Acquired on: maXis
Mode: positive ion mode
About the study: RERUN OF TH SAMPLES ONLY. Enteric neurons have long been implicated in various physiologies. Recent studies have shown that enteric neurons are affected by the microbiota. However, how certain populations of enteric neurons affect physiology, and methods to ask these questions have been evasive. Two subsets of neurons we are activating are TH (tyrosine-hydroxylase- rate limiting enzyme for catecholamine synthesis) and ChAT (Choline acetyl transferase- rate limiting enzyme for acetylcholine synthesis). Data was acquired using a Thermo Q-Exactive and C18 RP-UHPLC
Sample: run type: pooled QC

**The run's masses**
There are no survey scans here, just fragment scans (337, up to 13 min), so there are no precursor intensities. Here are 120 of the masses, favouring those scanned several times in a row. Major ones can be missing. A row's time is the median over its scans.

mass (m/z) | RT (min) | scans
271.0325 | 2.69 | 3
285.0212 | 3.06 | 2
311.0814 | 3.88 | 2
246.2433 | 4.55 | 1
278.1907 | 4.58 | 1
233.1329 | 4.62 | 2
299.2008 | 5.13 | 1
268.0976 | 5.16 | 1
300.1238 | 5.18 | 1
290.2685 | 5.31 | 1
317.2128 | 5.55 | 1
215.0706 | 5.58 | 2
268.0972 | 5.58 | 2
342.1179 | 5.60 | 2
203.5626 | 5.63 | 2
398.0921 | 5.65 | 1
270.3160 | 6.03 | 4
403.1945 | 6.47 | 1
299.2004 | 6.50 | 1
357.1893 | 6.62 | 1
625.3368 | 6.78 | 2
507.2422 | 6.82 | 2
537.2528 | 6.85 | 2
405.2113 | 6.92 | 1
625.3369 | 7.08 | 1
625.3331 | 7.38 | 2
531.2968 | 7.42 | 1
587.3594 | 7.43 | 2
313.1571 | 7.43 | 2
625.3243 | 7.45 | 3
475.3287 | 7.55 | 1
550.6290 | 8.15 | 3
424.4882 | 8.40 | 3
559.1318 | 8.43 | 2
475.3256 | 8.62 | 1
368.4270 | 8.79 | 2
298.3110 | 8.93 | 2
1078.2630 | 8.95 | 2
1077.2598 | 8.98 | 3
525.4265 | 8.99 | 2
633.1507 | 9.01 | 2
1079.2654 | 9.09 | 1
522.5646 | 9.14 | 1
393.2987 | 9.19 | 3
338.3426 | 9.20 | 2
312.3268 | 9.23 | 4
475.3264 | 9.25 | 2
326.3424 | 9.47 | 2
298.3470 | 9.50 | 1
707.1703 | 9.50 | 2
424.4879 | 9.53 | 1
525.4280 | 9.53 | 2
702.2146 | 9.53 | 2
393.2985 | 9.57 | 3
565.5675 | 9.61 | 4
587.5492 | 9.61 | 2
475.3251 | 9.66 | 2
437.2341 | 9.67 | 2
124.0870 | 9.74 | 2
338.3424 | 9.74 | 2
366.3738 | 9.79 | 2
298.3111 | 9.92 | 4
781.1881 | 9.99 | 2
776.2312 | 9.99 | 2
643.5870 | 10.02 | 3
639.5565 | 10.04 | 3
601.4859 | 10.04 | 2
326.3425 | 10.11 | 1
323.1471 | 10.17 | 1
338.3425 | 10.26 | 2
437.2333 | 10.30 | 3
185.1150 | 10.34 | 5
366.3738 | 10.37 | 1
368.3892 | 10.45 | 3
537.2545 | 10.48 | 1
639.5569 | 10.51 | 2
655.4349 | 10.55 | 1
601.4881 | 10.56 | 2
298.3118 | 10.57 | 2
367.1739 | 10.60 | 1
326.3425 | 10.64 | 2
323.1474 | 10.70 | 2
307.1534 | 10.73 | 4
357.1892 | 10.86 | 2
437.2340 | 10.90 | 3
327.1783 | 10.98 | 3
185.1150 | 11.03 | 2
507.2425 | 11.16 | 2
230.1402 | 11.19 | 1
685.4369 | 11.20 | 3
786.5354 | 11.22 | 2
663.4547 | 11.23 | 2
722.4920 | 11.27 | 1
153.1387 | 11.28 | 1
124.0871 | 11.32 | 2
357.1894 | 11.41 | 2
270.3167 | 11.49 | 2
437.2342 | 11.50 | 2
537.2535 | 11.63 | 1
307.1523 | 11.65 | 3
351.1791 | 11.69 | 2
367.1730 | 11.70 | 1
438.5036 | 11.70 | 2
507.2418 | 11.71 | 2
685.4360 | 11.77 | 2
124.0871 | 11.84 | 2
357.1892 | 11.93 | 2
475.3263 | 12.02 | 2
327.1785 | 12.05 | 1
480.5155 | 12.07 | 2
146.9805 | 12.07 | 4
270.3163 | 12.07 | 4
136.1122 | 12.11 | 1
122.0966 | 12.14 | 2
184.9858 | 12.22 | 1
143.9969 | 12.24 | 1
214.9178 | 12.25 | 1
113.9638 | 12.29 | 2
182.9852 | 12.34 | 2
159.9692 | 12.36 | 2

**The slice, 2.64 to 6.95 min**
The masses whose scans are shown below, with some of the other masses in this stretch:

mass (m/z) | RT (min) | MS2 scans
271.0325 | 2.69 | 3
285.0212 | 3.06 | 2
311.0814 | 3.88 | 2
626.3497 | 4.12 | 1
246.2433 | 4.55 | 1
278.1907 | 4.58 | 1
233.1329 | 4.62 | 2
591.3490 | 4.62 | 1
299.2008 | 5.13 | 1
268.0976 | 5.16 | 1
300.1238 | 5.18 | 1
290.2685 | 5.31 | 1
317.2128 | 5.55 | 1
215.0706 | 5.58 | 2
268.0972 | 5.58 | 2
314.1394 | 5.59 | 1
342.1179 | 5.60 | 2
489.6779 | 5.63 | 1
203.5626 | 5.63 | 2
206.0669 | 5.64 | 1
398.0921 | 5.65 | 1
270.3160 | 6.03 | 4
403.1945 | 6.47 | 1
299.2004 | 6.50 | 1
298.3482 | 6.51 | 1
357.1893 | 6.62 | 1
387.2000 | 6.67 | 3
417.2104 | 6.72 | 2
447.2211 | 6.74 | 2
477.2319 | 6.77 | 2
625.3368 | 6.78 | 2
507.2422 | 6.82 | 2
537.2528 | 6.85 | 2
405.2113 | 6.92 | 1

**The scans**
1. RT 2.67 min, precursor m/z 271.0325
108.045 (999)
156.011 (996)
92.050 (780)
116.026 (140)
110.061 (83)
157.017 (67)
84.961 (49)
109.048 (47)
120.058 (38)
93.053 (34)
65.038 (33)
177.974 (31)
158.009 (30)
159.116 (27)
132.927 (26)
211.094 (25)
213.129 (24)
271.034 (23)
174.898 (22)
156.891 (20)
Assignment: [M+H]+, C9H10N4O2S2, Cc1nnc(NS(=O)(=O)c2ccc(N)cc2)s1, sulfamethizole [level 2].
Fragment ions:
271.034 C9H11N4O2S2+ (precursor)
156.011 C6H6NO2S+ (*S(=O)(=O)c1ccc(N)cc1)
108.045 C6H6NO+
92.050 C6H6N+ (*c1ccc(N)cc1)
65.038 C5H5+

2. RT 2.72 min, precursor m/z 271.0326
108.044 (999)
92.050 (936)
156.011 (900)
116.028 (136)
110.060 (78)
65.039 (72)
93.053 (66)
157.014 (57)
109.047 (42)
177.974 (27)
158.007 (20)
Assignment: Level 2: sulfamethizole | C9H10N4O2S2 | [M+H]+ | n1nc(C)sc1NS(=O)(=O)c1ccc(N)cc1.
Fragment ions:
156.011 C6H6NO2S+ (*S(=O)(=O)c1ccc(N)cc1)
116.028 C3H6N3S+
110.060 C6H8NO+
108.044 C6H6NO+
92.050 C6H6N+ (*c1ccc(N)cc1)
65.039 C5H5+

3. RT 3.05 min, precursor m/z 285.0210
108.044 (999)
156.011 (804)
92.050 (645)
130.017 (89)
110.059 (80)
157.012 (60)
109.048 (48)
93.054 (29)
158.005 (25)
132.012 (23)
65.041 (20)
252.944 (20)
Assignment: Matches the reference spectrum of Sulfachloropyridazine. Formula C10H9ClN4O2S, ion [M+H]+, structure Nc1ccc(S(=O)(=O)Nc2ccc(Cl)nn2)cc1.
Fragment ions:
156.011 C6H6NO2S+ (*S(=O)(=O)c1ccc(N)cc1)
130.017 C4H5ClN3+ (*Nc1ccc(Cl)nn1)
108.044 C6H6NO+
92.050 C6H6N+ (*c1ccc(N)cc1)

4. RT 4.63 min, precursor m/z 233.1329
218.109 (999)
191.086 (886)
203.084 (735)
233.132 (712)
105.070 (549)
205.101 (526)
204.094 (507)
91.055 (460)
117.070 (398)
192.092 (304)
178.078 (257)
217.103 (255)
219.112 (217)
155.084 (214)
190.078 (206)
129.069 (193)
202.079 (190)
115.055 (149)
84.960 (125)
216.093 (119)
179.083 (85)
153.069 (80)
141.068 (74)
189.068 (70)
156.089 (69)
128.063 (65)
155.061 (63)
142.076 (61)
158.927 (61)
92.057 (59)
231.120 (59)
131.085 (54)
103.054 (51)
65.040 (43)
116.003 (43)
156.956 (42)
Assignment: Composition C18H17+; not identified further. Class: Dibenzocycloheptenes.
Fragment ions:
233.132 C18H17+ (precursor)
218.109 C17H14+•
205.101 C16H13+ (C2H4 lost)
204.094 C16H12+•
191.086 C15H11+ (C3H6 lost)
190.078 C15H10+•
178.078 C14H10+•
153.069 C12H9+ (C6H8 lost)
131.085 C10H11+
117.070 C9H9+
115.055 C9H7+
105.070 C8H9+
103.054 C8H7+
91.055 C7H7+

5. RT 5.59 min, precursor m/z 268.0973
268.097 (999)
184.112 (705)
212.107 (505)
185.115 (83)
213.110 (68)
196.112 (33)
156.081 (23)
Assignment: Composition C16H14NO3+; not identified further. Class: Coumarins and derivatives. Possibly formed in the source.
Fragment ions:
268.097 C16H14NO3+ (precursor)
212.107 C14H14NO+ (C2O2 lost)
196.112 C14H14N+ (C2O3 lost)
184.112 C13H14N+ (C3O3 lost)

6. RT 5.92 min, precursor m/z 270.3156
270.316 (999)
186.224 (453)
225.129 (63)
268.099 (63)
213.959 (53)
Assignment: Composition C18H40N+; not identified further. A better scan would help confirm this.

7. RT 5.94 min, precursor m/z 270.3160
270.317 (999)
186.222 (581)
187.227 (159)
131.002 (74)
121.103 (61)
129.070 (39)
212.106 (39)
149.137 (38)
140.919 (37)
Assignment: Composition C18H40N+; not identified further.
Fragment ions:
270.317 C18H40N+ (precursor)
186.222 C12H28N+ (C6H12 lost)

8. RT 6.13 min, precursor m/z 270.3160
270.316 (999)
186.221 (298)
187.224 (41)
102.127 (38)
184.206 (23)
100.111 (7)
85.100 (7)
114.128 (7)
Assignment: Composition C18H40N+; not identified further.
Fragment ions:
270.316 C18H40N+ (precursor)
186.221 C12H28N+ (C6H12 lost)
184.206 C12H26N+ (C6H14 lost)
102.127 C6H16N+

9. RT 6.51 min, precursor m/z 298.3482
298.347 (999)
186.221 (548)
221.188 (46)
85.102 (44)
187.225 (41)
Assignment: Best ion formula, uncertain: C20H44N+. Class: Organonitrogen compounds.
Fragment ions:
298.347 C20H44N+ (precursor)
186.221 C12H28N+

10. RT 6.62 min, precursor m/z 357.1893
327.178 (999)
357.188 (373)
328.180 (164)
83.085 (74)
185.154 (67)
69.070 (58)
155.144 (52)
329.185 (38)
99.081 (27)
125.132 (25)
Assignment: Best ion formula, uncertain: C16H30NaO7+.
Fragment ions:
357.188 C16H30NaO7+ (precursor)
327.178 C15H28NaO6+ (CH2O lost)
185.154 C11H21O2+
155.144 C10H19O+
83.085 C6H11+
69.070 C5H9+

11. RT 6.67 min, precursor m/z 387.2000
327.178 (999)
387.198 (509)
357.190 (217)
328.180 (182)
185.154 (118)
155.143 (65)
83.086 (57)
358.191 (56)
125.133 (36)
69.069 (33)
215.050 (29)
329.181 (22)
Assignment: Precursor loses CH2O to 357.190, C2H4O2 to 327.178. Fragments with one fitting formula: 155.143 C10H19O+, 83.086 C6H11+. Ranked ion formulas (unconfirmed): C17H32NaO8+ 0.15. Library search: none.

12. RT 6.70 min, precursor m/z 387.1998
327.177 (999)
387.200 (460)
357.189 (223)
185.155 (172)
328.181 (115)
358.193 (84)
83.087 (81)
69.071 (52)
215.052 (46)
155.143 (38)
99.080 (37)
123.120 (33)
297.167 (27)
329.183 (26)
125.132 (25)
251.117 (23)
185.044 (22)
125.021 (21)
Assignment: Best ion formula, uncertain: C17H32NaO8+.
Fragment ions:
387.200 C17H32NaO8+ (precursor)
357.189 C16H30NaO7+ (CH2O lost)
327.177 C15H28NaO6+ (C2H4O2 lost)
215.052 C7H12NaO6+
69.071 C5H9+

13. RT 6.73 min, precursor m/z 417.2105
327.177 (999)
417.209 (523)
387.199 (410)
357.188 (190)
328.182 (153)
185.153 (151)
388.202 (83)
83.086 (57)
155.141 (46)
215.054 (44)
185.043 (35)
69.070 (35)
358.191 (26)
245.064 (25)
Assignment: Precursor loses CH2O to 387.199, C2H4O2 to 357.188. Fragments with one fitting formula: 83.086 C6H11+. No confident formula. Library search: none.

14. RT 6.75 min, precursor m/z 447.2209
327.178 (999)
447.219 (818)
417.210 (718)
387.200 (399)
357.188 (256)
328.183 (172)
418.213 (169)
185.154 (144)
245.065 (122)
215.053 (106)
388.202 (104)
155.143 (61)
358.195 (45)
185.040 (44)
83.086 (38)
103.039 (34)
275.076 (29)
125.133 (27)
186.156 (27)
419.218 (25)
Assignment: Precursor loses CH2O to 417.210, C2H4O2 to 387.200. Fragments with one fitting formula: 155.143 C10H19O+. No confident formula. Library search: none.

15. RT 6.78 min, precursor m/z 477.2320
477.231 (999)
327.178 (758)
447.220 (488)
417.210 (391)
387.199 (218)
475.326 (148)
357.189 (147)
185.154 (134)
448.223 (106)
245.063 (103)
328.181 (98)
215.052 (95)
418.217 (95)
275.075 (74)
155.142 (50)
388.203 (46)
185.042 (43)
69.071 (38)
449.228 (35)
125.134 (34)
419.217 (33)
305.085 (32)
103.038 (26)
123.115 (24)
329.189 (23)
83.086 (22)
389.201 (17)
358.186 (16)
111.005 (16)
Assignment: Best ion formula, uncertain: C20H38NaO11+.
Fragment ions:
477.231 C20H38NaO11+ (precursor)
447.220 C19H36NaO10+ (CH2O lost)
417.210 C18H34NaO9+ (C2H4O2 lost)
387.199 C17H32NaO8+ (C3H6O3 lost)
357.189 C16H30NaO7+
327.178 C15H28NaO6+
305.085 C10H18NaO9+
245.063 C8H14NaO7+
215.052 C7H12NaO6+
185.154 C11H21O2+
185.042 C6H10NaO5+
155.142 C10H19O+
69.071 C5H9+

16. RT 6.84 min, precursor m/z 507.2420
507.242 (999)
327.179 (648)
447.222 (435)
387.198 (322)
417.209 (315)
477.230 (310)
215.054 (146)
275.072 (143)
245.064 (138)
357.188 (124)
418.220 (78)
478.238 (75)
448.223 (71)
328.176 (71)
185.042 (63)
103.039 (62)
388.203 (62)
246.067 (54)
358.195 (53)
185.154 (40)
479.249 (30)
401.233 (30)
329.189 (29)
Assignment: Precursor loses CH2O to 477.230, C6H12O6 to 327.179. Fragments with one fitting formula: 103.039 C4H7O3+. No confident formula. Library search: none.

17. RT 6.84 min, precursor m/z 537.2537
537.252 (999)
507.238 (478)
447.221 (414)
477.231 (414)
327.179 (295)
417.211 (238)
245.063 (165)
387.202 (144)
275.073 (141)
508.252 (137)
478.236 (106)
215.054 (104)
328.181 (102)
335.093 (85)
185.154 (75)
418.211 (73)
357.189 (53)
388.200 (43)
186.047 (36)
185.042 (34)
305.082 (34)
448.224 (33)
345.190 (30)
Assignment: Best ion formula, uncertain: C22H42NaO13+.
Fragment ions:
537.252 C22H42NaO13+ (precursor)
477.231 C20H38NaO11+ (C2H4O2 lost)
447.221 C19H36NaO10+ (C3H6O3 lost)
387.202 C19H31O8+
357.189 C16H30NaO7+
345.190 C17H29O7+
327.179 C15H28NaO6+
245.063 C8H14NaO7+
185.154 C11H21O2+
185.042 C6H10NaO5+

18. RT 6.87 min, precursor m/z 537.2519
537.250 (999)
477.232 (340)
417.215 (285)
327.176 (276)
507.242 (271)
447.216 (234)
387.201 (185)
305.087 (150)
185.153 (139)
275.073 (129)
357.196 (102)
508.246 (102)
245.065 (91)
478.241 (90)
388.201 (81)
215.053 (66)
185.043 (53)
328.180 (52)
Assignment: Best ion formula, uncertain: C22H42NaO13+.
Fragment ions:
537.250 C22H42NaO13+ (precursor)
507.242 C21H40NaO12+ (CH2O lost)
478.241 C22H38O11+•
477.232 C20H38NaO11+ (C2H4O2 lost)
387.201 C19H31O8+
275.073 C9H16NaO8+
245.065 C10H13O7+
215.053 C7H12NaO6+
185.153 C11H21O2+
185.043 C6H10NaO5+

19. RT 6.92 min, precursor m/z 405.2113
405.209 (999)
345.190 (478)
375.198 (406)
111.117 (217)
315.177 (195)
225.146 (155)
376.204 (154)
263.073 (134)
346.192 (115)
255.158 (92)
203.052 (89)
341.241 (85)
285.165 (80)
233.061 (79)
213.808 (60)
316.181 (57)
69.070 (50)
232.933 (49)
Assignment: Best ion formula, uncertain: C17H34NaO9+.
Fragment ions:
405.209 C17H34NaO9+ (precursor)
375.198 C16H32NaO8+ (CH2O lost)
345.190 C17H29O7+
263.073 C8H16NaO8+
255.158 C12H24NaO4+
225.146 C11H22NaO3+
203.052 C6H12NaO6+
111.117 C8H15+
69.070 C5H9+

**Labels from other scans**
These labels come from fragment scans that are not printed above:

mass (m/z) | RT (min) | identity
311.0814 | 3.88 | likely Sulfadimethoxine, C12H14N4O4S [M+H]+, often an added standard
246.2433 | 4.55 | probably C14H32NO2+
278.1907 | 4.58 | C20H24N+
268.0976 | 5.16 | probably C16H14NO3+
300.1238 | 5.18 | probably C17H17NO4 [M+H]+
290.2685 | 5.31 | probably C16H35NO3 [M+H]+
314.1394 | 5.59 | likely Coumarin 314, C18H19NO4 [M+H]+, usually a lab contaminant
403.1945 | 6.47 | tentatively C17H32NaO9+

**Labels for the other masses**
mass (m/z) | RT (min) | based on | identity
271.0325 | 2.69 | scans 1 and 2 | putatively sulfamethizole, C9H10N4O2S2 [M+H]+, often an added standard
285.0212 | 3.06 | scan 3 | putatively Sulfachloropyridazine, C10H9ClN4O2S [M+H]+, often an added standard
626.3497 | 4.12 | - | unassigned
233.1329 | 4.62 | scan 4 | C18H17+
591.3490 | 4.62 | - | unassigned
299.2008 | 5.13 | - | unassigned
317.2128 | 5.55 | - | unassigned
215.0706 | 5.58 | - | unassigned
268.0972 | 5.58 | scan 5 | C16H14NO3+
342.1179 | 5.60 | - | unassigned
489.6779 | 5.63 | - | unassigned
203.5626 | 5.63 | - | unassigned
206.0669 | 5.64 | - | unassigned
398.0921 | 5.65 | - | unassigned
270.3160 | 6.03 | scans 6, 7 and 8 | probably C18H40N+
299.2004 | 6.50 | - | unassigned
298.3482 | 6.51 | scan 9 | tentatively C20H44N+
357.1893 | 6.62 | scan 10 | tentatively C16H30NaO7+
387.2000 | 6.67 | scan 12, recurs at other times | tentatively C17H32NaO8+ (perhaps background, or a peak's tail)
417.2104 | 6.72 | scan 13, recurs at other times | unassigned (perhaps background, or a peak's tail)
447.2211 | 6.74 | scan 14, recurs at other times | unassigned (perhaps background, or a peak's tail)
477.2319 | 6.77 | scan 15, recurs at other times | tentatively C20H38NaO11+ (perhaps background, or a peak's tail)
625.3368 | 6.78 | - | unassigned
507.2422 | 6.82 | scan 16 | unassigned
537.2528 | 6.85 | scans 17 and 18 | tentatively C22H42NaO13+
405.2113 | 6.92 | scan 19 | tentatively C17H34NaO9+